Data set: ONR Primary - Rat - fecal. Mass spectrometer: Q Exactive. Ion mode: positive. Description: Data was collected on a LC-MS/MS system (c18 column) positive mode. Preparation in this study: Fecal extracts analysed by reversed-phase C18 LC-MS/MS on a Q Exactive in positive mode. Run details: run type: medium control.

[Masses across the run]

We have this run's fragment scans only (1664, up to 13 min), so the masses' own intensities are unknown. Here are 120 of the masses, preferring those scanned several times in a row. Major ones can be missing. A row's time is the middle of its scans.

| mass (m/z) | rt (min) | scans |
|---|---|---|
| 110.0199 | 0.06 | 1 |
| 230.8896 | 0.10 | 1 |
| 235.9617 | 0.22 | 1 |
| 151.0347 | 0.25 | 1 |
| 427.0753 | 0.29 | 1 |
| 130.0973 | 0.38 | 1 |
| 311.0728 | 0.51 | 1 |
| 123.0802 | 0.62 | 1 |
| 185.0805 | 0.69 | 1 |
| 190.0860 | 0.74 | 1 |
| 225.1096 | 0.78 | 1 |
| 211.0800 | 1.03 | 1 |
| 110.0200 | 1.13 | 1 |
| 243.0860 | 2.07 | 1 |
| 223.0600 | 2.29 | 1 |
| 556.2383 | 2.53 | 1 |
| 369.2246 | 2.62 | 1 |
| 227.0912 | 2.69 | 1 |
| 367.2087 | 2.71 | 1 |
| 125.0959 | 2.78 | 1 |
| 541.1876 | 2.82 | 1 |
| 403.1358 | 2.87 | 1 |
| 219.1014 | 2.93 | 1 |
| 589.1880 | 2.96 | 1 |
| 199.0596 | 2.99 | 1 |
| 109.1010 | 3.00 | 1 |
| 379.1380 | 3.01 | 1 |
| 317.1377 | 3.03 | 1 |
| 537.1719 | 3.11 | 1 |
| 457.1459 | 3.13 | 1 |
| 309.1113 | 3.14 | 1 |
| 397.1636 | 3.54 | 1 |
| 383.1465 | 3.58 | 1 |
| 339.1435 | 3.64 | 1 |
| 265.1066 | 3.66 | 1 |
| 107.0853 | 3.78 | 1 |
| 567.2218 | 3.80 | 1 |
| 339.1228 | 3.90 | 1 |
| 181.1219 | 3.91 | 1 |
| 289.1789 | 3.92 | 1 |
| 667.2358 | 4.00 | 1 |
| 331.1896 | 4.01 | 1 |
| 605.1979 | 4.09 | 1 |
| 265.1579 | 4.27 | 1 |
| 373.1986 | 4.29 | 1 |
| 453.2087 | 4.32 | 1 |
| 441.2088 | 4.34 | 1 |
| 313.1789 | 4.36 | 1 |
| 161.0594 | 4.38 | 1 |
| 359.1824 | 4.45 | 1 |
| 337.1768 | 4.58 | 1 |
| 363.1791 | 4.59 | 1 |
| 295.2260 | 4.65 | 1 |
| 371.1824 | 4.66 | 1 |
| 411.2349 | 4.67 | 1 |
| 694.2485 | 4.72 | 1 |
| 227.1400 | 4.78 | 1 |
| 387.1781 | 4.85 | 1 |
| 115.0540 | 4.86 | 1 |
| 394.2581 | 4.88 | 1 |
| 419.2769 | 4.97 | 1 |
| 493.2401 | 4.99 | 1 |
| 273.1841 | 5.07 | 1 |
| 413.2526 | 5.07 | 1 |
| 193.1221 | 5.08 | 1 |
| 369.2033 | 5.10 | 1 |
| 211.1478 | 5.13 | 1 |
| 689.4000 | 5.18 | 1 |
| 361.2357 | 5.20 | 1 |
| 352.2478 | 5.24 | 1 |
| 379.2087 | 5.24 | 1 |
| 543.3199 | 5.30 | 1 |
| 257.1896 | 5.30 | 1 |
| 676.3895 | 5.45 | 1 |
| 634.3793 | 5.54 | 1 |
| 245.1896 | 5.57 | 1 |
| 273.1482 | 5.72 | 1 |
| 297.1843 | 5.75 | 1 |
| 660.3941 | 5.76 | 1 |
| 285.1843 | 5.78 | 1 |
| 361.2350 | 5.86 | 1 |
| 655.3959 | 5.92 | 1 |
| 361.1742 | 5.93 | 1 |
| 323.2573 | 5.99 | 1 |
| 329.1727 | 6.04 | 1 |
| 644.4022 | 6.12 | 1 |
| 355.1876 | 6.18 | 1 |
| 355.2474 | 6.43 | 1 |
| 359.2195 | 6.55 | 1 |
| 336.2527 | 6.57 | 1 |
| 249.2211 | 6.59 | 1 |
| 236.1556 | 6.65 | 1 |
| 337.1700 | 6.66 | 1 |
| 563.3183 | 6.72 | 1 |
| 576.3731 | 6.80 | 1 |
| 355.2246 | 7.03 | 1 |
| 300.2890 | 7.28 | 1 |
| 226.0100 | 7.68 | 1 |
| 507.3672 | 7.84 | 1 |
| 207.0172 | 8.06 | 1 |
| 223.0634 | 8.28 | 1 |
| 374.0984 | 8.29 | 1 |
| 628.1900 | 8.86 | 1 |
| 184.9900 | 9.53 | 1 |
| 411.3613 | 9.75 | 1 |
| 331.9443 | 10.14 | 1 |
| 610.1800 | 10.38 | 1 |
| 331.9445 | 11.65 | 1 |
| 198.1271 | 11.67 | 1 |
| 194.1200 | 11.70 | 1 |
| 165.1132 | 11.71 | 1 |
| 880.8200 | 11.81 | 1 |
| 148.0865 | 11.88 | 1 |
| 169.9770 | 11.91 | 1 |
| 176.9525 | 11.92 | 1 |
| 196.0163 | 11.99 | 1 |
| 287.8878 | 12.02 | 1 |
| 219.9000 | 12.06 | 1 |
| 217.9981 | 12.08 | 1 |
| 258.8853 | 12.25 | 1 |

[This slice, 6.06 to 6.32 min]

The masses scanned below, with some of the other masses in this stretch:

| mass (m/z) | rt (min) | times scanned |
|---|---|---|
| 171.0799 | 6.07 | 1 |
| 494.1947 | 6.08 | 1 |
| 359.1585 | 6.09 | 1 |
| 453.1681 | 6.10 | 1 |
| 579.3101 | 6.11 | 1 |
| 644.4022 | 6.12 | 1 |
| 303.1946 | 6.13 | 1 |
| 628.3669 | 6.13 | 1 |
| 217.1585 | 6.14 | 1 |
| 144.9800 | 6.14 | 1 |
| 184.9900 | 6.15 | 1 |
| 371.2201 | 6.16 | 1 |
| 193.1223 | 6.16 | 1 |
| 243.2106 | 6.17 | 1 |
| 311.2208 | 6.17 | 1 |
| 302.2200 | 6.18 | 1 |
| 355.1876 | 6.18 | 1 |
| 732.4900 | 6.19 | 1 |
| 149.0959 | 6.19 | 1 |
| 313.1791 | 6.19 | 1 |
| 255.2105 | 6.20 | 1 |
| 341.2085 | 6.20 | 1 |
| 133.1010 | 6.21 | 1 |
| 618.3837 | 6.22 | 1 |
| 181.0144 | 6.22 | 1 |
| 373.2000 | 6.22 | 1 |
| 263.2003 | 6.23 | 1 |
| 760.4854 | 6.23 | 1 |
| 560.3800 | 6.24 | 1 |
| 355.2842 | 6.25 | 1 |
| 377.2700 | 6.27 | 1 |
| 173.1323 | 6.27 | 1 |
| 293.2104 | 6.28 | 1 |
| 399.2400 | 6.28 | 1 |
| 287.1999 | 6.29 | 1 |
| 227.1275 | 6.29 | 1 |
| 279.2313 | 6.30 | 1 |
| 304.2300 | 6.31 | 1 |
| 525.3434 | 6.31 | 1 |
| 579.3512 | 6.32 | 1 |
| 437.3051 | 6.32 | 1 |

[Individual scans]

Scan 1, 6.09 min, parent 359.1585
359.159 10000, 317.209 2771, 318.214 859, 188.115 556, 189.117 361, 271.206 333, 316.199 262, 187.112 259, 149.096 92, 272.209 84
Tentative composition C18H20N6NaO+. This ion alone may not settle the call.

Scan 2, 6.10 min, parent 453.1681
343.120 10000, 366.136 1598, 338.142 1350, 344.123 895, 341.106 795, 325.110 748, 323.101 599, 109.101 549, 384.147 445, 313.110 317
Low-mass fragments fit 109.101 C8H13+. Candidate ion formulas, none certain: C21H29N2O7S+, score 0.43.

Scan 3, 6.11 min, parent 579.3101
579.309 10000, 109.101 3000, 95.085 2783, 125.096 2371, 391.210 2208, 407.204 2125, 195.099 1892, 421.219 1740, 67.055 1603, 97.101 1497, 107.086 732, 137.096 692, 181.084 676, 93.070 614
Low-mass fragments fit 137.096 C9H13O+, 125.096 C8H13O+, 109.101 C8H13+, 107.086 C8H11+, 97.101 C7H13+, 95.085 C7H11+, 93.070 C7H9+, 67.055 C5H7+.

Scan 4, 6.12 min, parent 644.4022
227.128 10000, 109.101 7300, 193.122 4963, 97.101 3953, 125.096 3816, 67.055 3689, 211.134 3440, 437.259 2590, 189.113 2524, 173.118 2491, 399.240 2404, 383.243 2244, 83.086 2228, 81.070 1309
Low-mass fragments fit 125.096 C8H13O+, 109.101 C8H13+, 97.101 C7H13+, 83.086 C6H11+, 81.070 C6H9+.

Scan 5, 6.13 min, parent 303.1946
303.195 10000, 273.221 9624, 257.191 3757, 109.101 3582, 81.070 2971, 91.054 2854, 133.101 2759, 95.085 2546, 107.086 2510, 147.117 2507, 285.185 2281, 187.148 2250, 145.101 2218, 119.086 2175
Ion formula C19H27O3+; adduct and structure open.
Peak formulas, by exact mass:
81.070 = C6H9+
91.054 = C7H7+
95.085 = C7H11+
107.086 = C8H11+
109.101 = C8H13+
119.086 = C9H11+
133.101 = C10H13+
145.101 = C11H13+
147.117 = C11H15+
187.148 = C14H19+
257.191 = C18H25O+
285.185 = C19H25O2+
303.195 = C19H27O3+ (precursor)
Candidates for C19H26O3 [M+H]+, with the chance of each:
Allethrin, C=CCC1=C(C)C(OC(=O)C2C(C=C(C)C)C2(C)C)CC1=O (14%)
none of these (86%)

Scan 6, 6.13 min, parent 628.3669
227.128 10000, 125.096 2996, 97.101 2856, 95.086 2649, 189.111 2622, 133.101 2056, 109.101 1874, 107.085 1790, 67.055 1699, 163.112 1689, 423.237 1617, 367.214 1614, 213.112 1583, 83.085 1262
Low-mass fragments fit 163.112 C11H15O+, 133.101 C10H13+, 125.096 C8H13O+, 109.101 C8H13+, 107.085 C8H11+, 97.101 C7H13+, 95.086 C7H11+, 83.085 C6H11+, 67.055 C5H7+.

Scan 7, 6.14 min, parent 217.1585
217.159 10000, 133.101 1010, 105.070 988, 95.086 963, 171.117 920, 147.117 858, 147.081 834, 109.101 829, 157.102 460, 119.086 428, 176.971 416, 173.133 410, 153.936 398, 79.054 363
Ion formula C15H21O+; adduct and structure open.
Peak formulas, by exact mass:
79.054 = C6H7+
95.086 = C7H11+
105.070 = C8H9+
109.101 = C8H13+
119.086 = C9H11+
133.101 = C10H13+
147.081 = C10H11O+
147.117 = C11H15+
157.102 = C12H13+
171.117 = C13H15+
173.133 = C13H17+
217.159 = C15H21O+ (precursor)

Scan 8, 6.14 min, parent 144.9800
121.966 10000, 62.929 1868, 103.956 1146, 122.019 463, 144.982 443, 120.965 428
Reads as inorganic or metal-containing ion.

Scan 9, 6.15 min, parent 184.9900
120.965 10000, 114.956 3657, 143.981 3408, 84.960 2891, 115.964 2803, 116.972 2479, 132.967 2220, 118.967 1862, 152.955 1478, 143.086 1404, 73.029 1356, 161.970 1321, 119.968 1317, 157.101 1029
Reads as inorganic or metal-containing ion.

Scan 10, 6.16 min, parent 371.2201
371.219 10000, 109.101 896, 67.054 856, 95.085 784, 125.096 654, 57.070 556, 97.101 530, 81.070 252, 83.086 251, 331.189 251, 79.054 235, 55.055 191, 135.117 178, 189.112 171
Tentative composition C21H32NaO4+. A better scan would help confirm this.
Peak formulas, by exact mass:
55.055 = C4H7+
57.070 = C4H9+
67.054 = C5H7+
79.054 = C6H7+
81.070 = C6H9+
83.086 = C6H11+
95.085 = C7H11+
97.101 = C7H13+
109.101 = C8H13+
125.096 = C8H13O+
135.117 = C10H15+
189.112 = C9H17O4+
371.219 = C21H32NaO4+ (precursor)

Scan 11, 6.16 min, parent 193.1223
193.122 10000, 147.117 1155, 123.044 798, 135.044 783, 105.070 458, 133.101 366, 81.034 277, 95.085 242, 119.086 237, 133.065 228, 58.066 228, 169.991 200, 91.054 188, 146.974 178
Ion formula C12H17O2+; adduct and structure open.
Peak formulas, by exact mass:
81.034 = C5H5O+
91.054 = C7H7+
95.085 = C7H11+
105.070 = C8H9+
119.086 = C9H11+
123.044 = C7H7O2+
133.065 = C9H9O+
133.101 = C10H13+
135.044 = C8H7O2+
147.117 = C11H15+
193.122 = C12H17O2+ (precursor)

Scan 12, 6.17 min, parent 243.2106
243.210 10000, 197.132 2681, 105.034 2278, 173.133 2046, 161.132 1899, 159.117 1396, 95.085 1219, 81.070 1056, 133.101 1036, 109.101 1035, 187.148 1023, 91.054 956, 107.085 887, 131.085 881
Tentative composition C18H27+.
Peak formulas, by exact mass:
81.070 = C6H9+
91.054 = C7H7+
95.085 = C7H11+
107.085 = C8H11+
109.101 = C8H13+
131.085 = C10H11+
133.101 = C10H13+
159.117 = C12H15+
161.132 = C12H17+
173.133 = C13H17+
187.148 = C14H19+
243.210 = C18H27+ (precursor)

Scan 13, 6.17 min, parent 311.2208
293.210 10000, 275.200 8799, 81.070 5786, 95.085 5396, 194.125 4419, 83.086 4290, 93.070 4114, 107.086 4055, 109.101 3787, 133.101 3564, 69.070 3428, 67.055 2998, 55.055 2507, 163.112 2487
Ion formula C18H31O4+; adduct and structure open.
Peak formulas, by exact mass:
55.055 = C4H7+
67.055 = C5H7+
69.070 = C5H9+
81.070 = C6H9+
83.086 = C6H11+
93.070 = C7H9+
95.085 = C7H11+
107.086 = C8H11+
109.101 = C8H13+
133.101 = C10H13+
163.112 = C11H15O+
275.200 = C18H27O2+

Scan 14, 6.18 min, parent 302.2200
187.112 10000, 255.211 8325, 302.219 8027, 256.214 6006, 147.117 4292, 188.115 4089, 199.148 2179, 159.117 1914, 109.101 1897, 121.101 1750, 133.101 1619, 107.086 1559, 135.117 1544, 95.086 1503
Precursor loses CH2O2 to 256.214. Low-mass fragments fit 147.117 C11H15+, 135.117 C10H15+, 133.101 C10H13+, 121.101 C9H13+, 109.101 C8H13+, 107.086 C8H11+, 95.086 C7H11+.

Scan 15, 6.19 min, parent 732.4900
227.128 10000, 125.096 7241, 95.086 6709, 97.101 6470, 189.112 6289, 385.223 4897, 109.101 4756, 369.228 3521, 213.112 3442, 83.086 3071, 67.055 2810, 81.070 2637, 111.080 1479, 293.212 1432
Low-mass fragments fit 125.096 C8H13O+, 111.080 C7H11O+, 109.101 C8H13+, 97.101 C7H13+, 95.086 C7H11+, 83.086 C6H11+, 81.070 C6H9+, 67.055 C5H7+. Candidate ion formulas, none certain: C38H70NO12+, score 0.15.

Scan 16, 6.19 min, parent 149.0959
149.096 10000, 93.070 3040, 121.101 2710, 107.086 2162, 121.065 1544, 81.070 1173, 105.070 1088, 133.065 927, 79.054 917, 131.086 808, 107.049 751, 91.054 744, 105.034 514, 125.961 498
Ion formula C10H13O+; adduct and structure open.
Peak formulas, by exact mass:
79.054 = C6H7+
81.070 = C6H9+
91.054 = C7H7+
93.070 = C7H9+
105.034 = C7H5O+
105.070 = C8H9+
107.049 = C7H7O+
107.086 = C8H11+
121.065 = C8H9O+
121.101 = C9H13+
131.086 = C10H11+
133.065 = C9H9O+
149.096 = C10H13O+ (precursor)

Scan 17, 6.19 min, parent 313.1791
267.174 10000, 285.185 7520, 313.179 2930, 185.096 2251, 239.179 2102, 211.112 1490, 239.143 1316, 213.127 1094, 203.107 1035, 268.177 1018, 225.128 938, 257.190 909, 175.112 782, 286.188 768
Ion formula C20H25O3+; adduct and structure open.
Peak formulas, by exact mass:
175.112 = C12H15O+
185.096 = C13H13O+
203.107 = C13H15O2+
211.112 = C15H15O+
213.127 = C15H17O+
225.128 = C16H17O+
239.143 = C17H19O+
239.179 = C18H23+
257.190 = C18H25O+
267.174 = C19H23O+
285.185 = C19H25O2+
313.179 = C20H25O3+ (precursor)

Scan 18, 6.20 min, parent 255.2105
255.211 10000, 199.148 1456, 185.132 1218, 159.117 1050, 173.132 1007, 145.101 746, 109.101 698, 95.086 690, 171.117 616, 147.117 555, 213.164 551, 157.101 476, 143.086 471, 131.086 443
Ion formula C19H27+; adduct and structure open.
Peak formulas, by exact mass:
95.086 = C7H11+
109.101 = C8H13+
131.086 = C10H11+
143.086 = C11H11+
145.101 = C11H13+
147.117 = C11H15+
157.101 = C12H13+
159.117 = C12H15+
171.117 = C13H15+
173.132 = C13H17+
185.132 = C14H17+
199.148 = C15H19+
213.164 = C16H21+
255.211 = C19H27+ (precursor)

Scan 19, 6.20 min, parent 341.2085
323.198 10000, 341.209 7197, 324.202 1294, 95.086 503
C20H30NaO3+; most likely C20H30O3 as [M+Na]+. No structure assigned.
Peak formulas, by exact mass:
95.086 = C7H11+
323.198 = C20H28NaO2+
341.209 = C20H30NaO3+ (precursor)
Candidates for C20H30O3 [M+Na]+, with the chance of each:
12-Hydroxyabietic acid, CC(C)C1=CC2=CCC3C(C)(C(=O)O)CCCC3(C)C2CC1O (6%)
(Ent-7alpha)-7-Hydroxy-8(14),15-pimaradien-19-oic acid, C=CC1(C)C=C2C(O)CC3C(C)(C(=O)O)CCCC3(C)C2CC1 (6%)
none of these (88%)

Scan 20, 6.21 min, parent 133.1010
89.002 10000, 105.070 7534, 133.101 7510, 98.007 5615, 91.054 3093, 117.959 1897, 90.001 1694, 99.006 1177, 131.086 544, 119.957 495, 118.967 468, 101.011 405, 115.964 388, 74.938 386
Ion formula C10H13+; adduct and structure open. May be an in-source fragment. Much of the strong signal is not assigned to this ion.

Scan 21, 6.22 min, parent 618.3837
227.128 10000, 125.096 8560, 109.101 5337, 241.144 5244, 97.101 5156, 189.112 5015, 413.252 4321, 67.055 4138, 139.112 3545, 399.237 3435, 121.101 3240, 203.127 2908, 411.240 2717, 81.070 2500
Tentative composition C31H56NO11+.
Peak formulas, by exact mass:
67.055 = C5H7+
81.070 = C6H9+
97.101 = C7H13+
109.101 = C8H13+
121.101 = C9H13+
125.096 = C8H13O+
139.112 = C9H15O+
189.112 = C9H17O4+
203.127 = C10H19O4+
227.128 = C12H19O4+
241.144 = C13H21O4+
399.237 = C21H35O7+
413.252 = C22H37O7+

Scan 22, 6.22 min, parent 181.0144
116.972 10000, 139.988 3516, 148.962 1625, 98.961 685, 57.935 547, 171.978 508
Reads as inorganic or metal-containing ion.

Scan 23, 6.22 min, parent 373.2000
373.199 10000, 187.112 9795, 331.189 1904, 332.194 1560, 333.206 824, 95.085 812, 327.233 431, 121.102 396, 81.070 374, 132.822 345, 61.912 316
Tentative composition C22H29O5+.
Peak formulas, by exact mass:
95.085 = C7H11+
121.102 = C9H13+
187.112 = C13H15O+
373.199 = C22H29O5+ (precursor)

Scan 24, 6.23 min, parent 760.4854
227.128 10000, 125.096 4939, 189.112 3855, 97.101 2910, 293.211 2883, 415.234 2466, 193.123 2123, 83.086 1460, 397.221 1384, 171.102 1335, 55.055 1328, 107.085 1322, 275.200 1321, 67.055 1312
C39H70NO13+; most likely C39H66O13 as [M+NH4]+. No structure assigned.
Peak formulas, by exact mass:
55.055 = C4H7+
67.055 = C5H7+
83.086 = C6H11+
97.101 = C7H13+
107.085 = C8H11+
125.096 = C8H13O+
171.102 = C9H15O3+
189.112 = C9H17O4+
193.123 = C12H17O2+
227.128 = C12H19O4+
275.200 = C18H27O2+
293.211 = C18H29O3+
397.221 = C21H33O7+
415.234 = C21H35O8+

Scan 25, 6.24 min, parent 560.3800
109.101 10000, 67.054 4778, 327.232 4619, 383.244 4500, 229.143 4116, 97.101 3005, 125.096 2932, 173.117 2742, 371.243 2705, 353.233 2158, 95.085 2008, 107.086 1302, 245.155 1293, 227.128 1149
Tentative composition C29H54NO9+.
Peak formulas, by exact mass:
67.054 = C5H7+
95.085 = C7H11+
97.101 = C7H13+
107.086 = C8H11+
109.101 = C8H13+
125.096 = C8H13O+
173.117 = C9H17O3+
227.128 = C12H19O4+
229.143 = C12H21O4+
353.233 = C20H33O5+
371.243 = C20H35O6+
383.244 = C21H35O6+

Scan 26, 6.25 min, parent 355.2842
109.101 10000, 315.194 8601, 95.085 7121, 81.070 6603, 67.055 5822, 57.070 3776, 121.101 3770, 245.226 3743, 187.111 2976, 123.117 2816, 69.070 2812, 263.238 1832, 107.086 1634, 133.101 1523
C21H39O4+; most likely C21H38O4 as [M+H]+. No structure assigned.
Peak formulas, by exact mass:
57.070 = C4H9+
67.055 = C5H7+
69.070 = C5H9+
81.070 = C6H9+
95.085 = C7H11+
107.086 = C8H11+
109.101 = C8H13+
121.101 = C9H13+
123.117 = C9H15+
133.101 = C10H13+
187.111 = C13H15O+
245.226 = C18H29+
263.238 = C18H31O+

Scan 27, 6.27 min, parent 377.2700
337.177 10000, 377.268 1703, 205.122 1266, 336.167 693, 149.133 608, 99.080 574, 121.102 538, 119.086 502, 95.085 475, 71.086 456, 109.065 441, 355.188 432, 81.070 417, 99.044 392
Low-mass fragments fit 149.133 C11H17+, 121.102 C9H13+, 119.086 C9H11+, 99.080 C6H11O+.

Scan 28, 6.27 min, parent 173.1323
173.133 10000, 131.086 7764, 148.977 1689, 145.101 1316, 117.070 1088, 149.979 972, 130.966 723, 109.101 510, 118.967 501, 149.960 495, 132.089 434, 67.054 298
Ion formula C13H17+; adduct and structure open.
Peak formulas, by exact mass:
109.101 = C8H13+
117.070 = C9H9+
131.086 = C10H11+
145.101 = C11H13+
173.133 = C13H17+ (precursor)

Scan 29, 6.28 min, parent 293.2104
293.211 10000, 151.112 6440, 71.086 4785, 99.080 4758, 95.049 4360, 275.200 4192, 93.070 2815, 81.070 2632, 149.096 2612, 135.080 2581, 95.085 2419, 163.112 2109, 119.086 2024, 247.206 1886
Ion formula C18H29O3+; adduct and structure open.
Peak formulas, by exact mass:
71.086 = C5H11+
81.070 = C6H9+
93.070 = C7H9+
95.049 = C6H7O+
95.085 = C7H11+
99.080 = C6H11O+
119.086 = C9H11+
135.080 = C9H11O+
149.096 = C10H13O+
151.112 = C10H15O+
163.112 = C11H15O+
247.206 = C17H27O+
275.200 = C18H27O2+
293.211 = C18H29O3+ (precursor)

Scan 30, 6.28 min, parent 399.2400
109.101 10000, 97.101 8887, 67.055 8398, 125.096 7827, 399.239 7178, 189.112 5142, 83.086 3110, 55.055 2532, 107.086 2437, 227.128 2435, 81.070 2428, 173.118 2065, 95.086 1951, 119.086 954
Low-mass fragments fit 173.118 C9H17O3+, 125.096 C8H13O+, 119.086 C9H11+, 109.101 C8H13+, 107.086 C8H11+, 97.101 C7H13+, 95.086 C7H11+, 83.086 C6H11+, 81.070 C6H9+, 67.055 C5H7+, 55.055 C4H7+.

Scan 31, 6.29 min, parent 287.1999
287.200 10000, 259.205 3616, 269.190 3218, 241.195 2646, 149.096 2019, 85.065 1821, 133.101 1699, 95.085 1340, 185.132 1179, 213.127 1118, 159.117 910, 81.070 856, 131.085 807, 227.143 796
Ion formula C19H27O2+; adduct and structure open.
Peak formulas, by exact mass:
81.070 = C6H9+
85.065 = C5H9O+
95.085 = C7H11+
131.085 = C10H11+
133.101 = C10H13+
149.096 = C10H13O+
159.117 = C12H15+
185.132 = C14H17+
213.127 = C15H17O+
227.143 = C16H19O+
241.195 = C18H25+
259.205 = C18H27O+
269.190 = C19H25O+
287.200 = C19H27O2+ (precursor)

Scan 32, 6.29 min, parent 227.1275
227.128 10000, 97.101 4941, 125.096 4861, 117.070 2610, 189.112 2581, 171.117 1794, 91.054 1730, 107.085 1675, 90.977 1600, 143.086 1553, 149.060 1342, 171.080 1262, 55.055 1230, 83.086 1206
Ion formula C12H19O4+; adduct and structure open.
Peak formulas, by exact mass:
55.055 = C4H7+
83.086 = C6H11+
91.054 = C7H7+
97.101 = C7H13+
107.085 = C8H11+
117.070 = C9H9+
125.096 = C8H13O+
143.086 = C11H11+
149.060 = C9H9O2+
189.112 = C9H17O4+
227.128 = C12H19O4+ (precursor)

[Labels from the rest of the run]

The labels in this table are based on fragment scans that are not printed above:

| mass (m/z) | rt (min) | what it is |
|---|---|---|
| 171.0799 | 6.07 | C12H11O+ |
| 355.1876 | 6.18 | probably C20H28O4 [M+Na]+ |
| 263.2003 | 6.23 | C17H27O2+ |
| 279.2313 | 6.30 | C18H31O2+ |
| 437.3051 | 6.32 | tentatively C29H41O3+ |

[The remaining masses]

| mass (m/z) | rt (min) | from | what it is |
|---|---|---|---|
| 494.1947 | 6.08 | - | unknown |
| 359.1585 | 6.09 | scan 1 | tentatively C18H20N6NaO+ |
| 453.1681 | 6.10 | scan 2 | unknown |
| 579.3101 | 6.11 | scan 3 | unknown |
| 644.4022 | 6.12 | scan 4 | unknown |
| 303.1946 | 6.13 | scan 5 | C19H27O3+ |
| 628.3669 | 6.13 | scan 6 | unknown |
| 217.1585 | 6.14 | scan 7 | C15H21O+ |
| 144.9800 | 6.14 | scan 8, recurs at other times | probably an inorganic or metal-containing ion (perhaps background, or a peak's tail) |
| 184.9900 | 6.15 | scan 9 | probably an inorganic or metal-containing ion |
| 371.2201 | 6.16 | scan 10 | tentatively C21H32NaO4+ |
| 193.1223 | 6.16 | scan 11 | C12H17O2+ |
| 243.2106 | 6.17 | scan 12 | tentatively C18H27+ |
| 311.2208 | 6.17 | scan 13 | C18H31O4+ |
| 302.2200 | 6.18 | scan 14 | unknown |
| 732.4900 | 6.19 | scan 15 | unknown |
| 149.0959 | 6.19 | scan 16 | C10H13O+ |
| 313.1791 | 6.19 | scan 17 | C20H25O3+ |
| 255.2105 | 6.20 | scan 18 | C19H27+ |
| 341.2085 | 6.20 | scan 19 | probably C20H30O3 [M+Na]+ |
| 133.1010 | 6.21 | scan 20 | probably C10H13+ (the spectrum may be mixed) |
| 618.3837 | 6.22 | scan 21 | tentatively C31H56NO11+ |
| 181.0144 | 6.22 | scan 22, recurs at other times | probably an inorganic or metal-containing ion (perhaps background, or a peak's tail) |
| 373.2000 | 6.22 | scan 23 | tentatively C22H29O5+ |
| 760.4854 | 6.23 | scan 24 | probably C39H66O13 [M+NH4]+ |
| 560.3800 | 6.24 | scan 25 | tentatively C29H54NO9+ |
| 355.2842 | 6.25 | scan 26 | probably C21H38O4 [M+H]+ |
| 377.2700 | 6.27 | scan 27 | unknown |
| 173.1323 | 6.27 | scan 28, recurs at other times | C13H17+ (perhaps background, or a peak's tail) |
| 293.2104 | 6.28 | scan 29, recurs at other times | C18H29O3+ (perhaps background, or a peak's tail) |
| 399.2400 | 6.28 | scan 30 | unknown |
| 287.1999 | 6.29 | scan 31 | C19H27O2+ |
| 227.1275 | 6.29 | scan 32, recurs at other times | C12H19O4+ (perhaps background, or a peak's tail) |
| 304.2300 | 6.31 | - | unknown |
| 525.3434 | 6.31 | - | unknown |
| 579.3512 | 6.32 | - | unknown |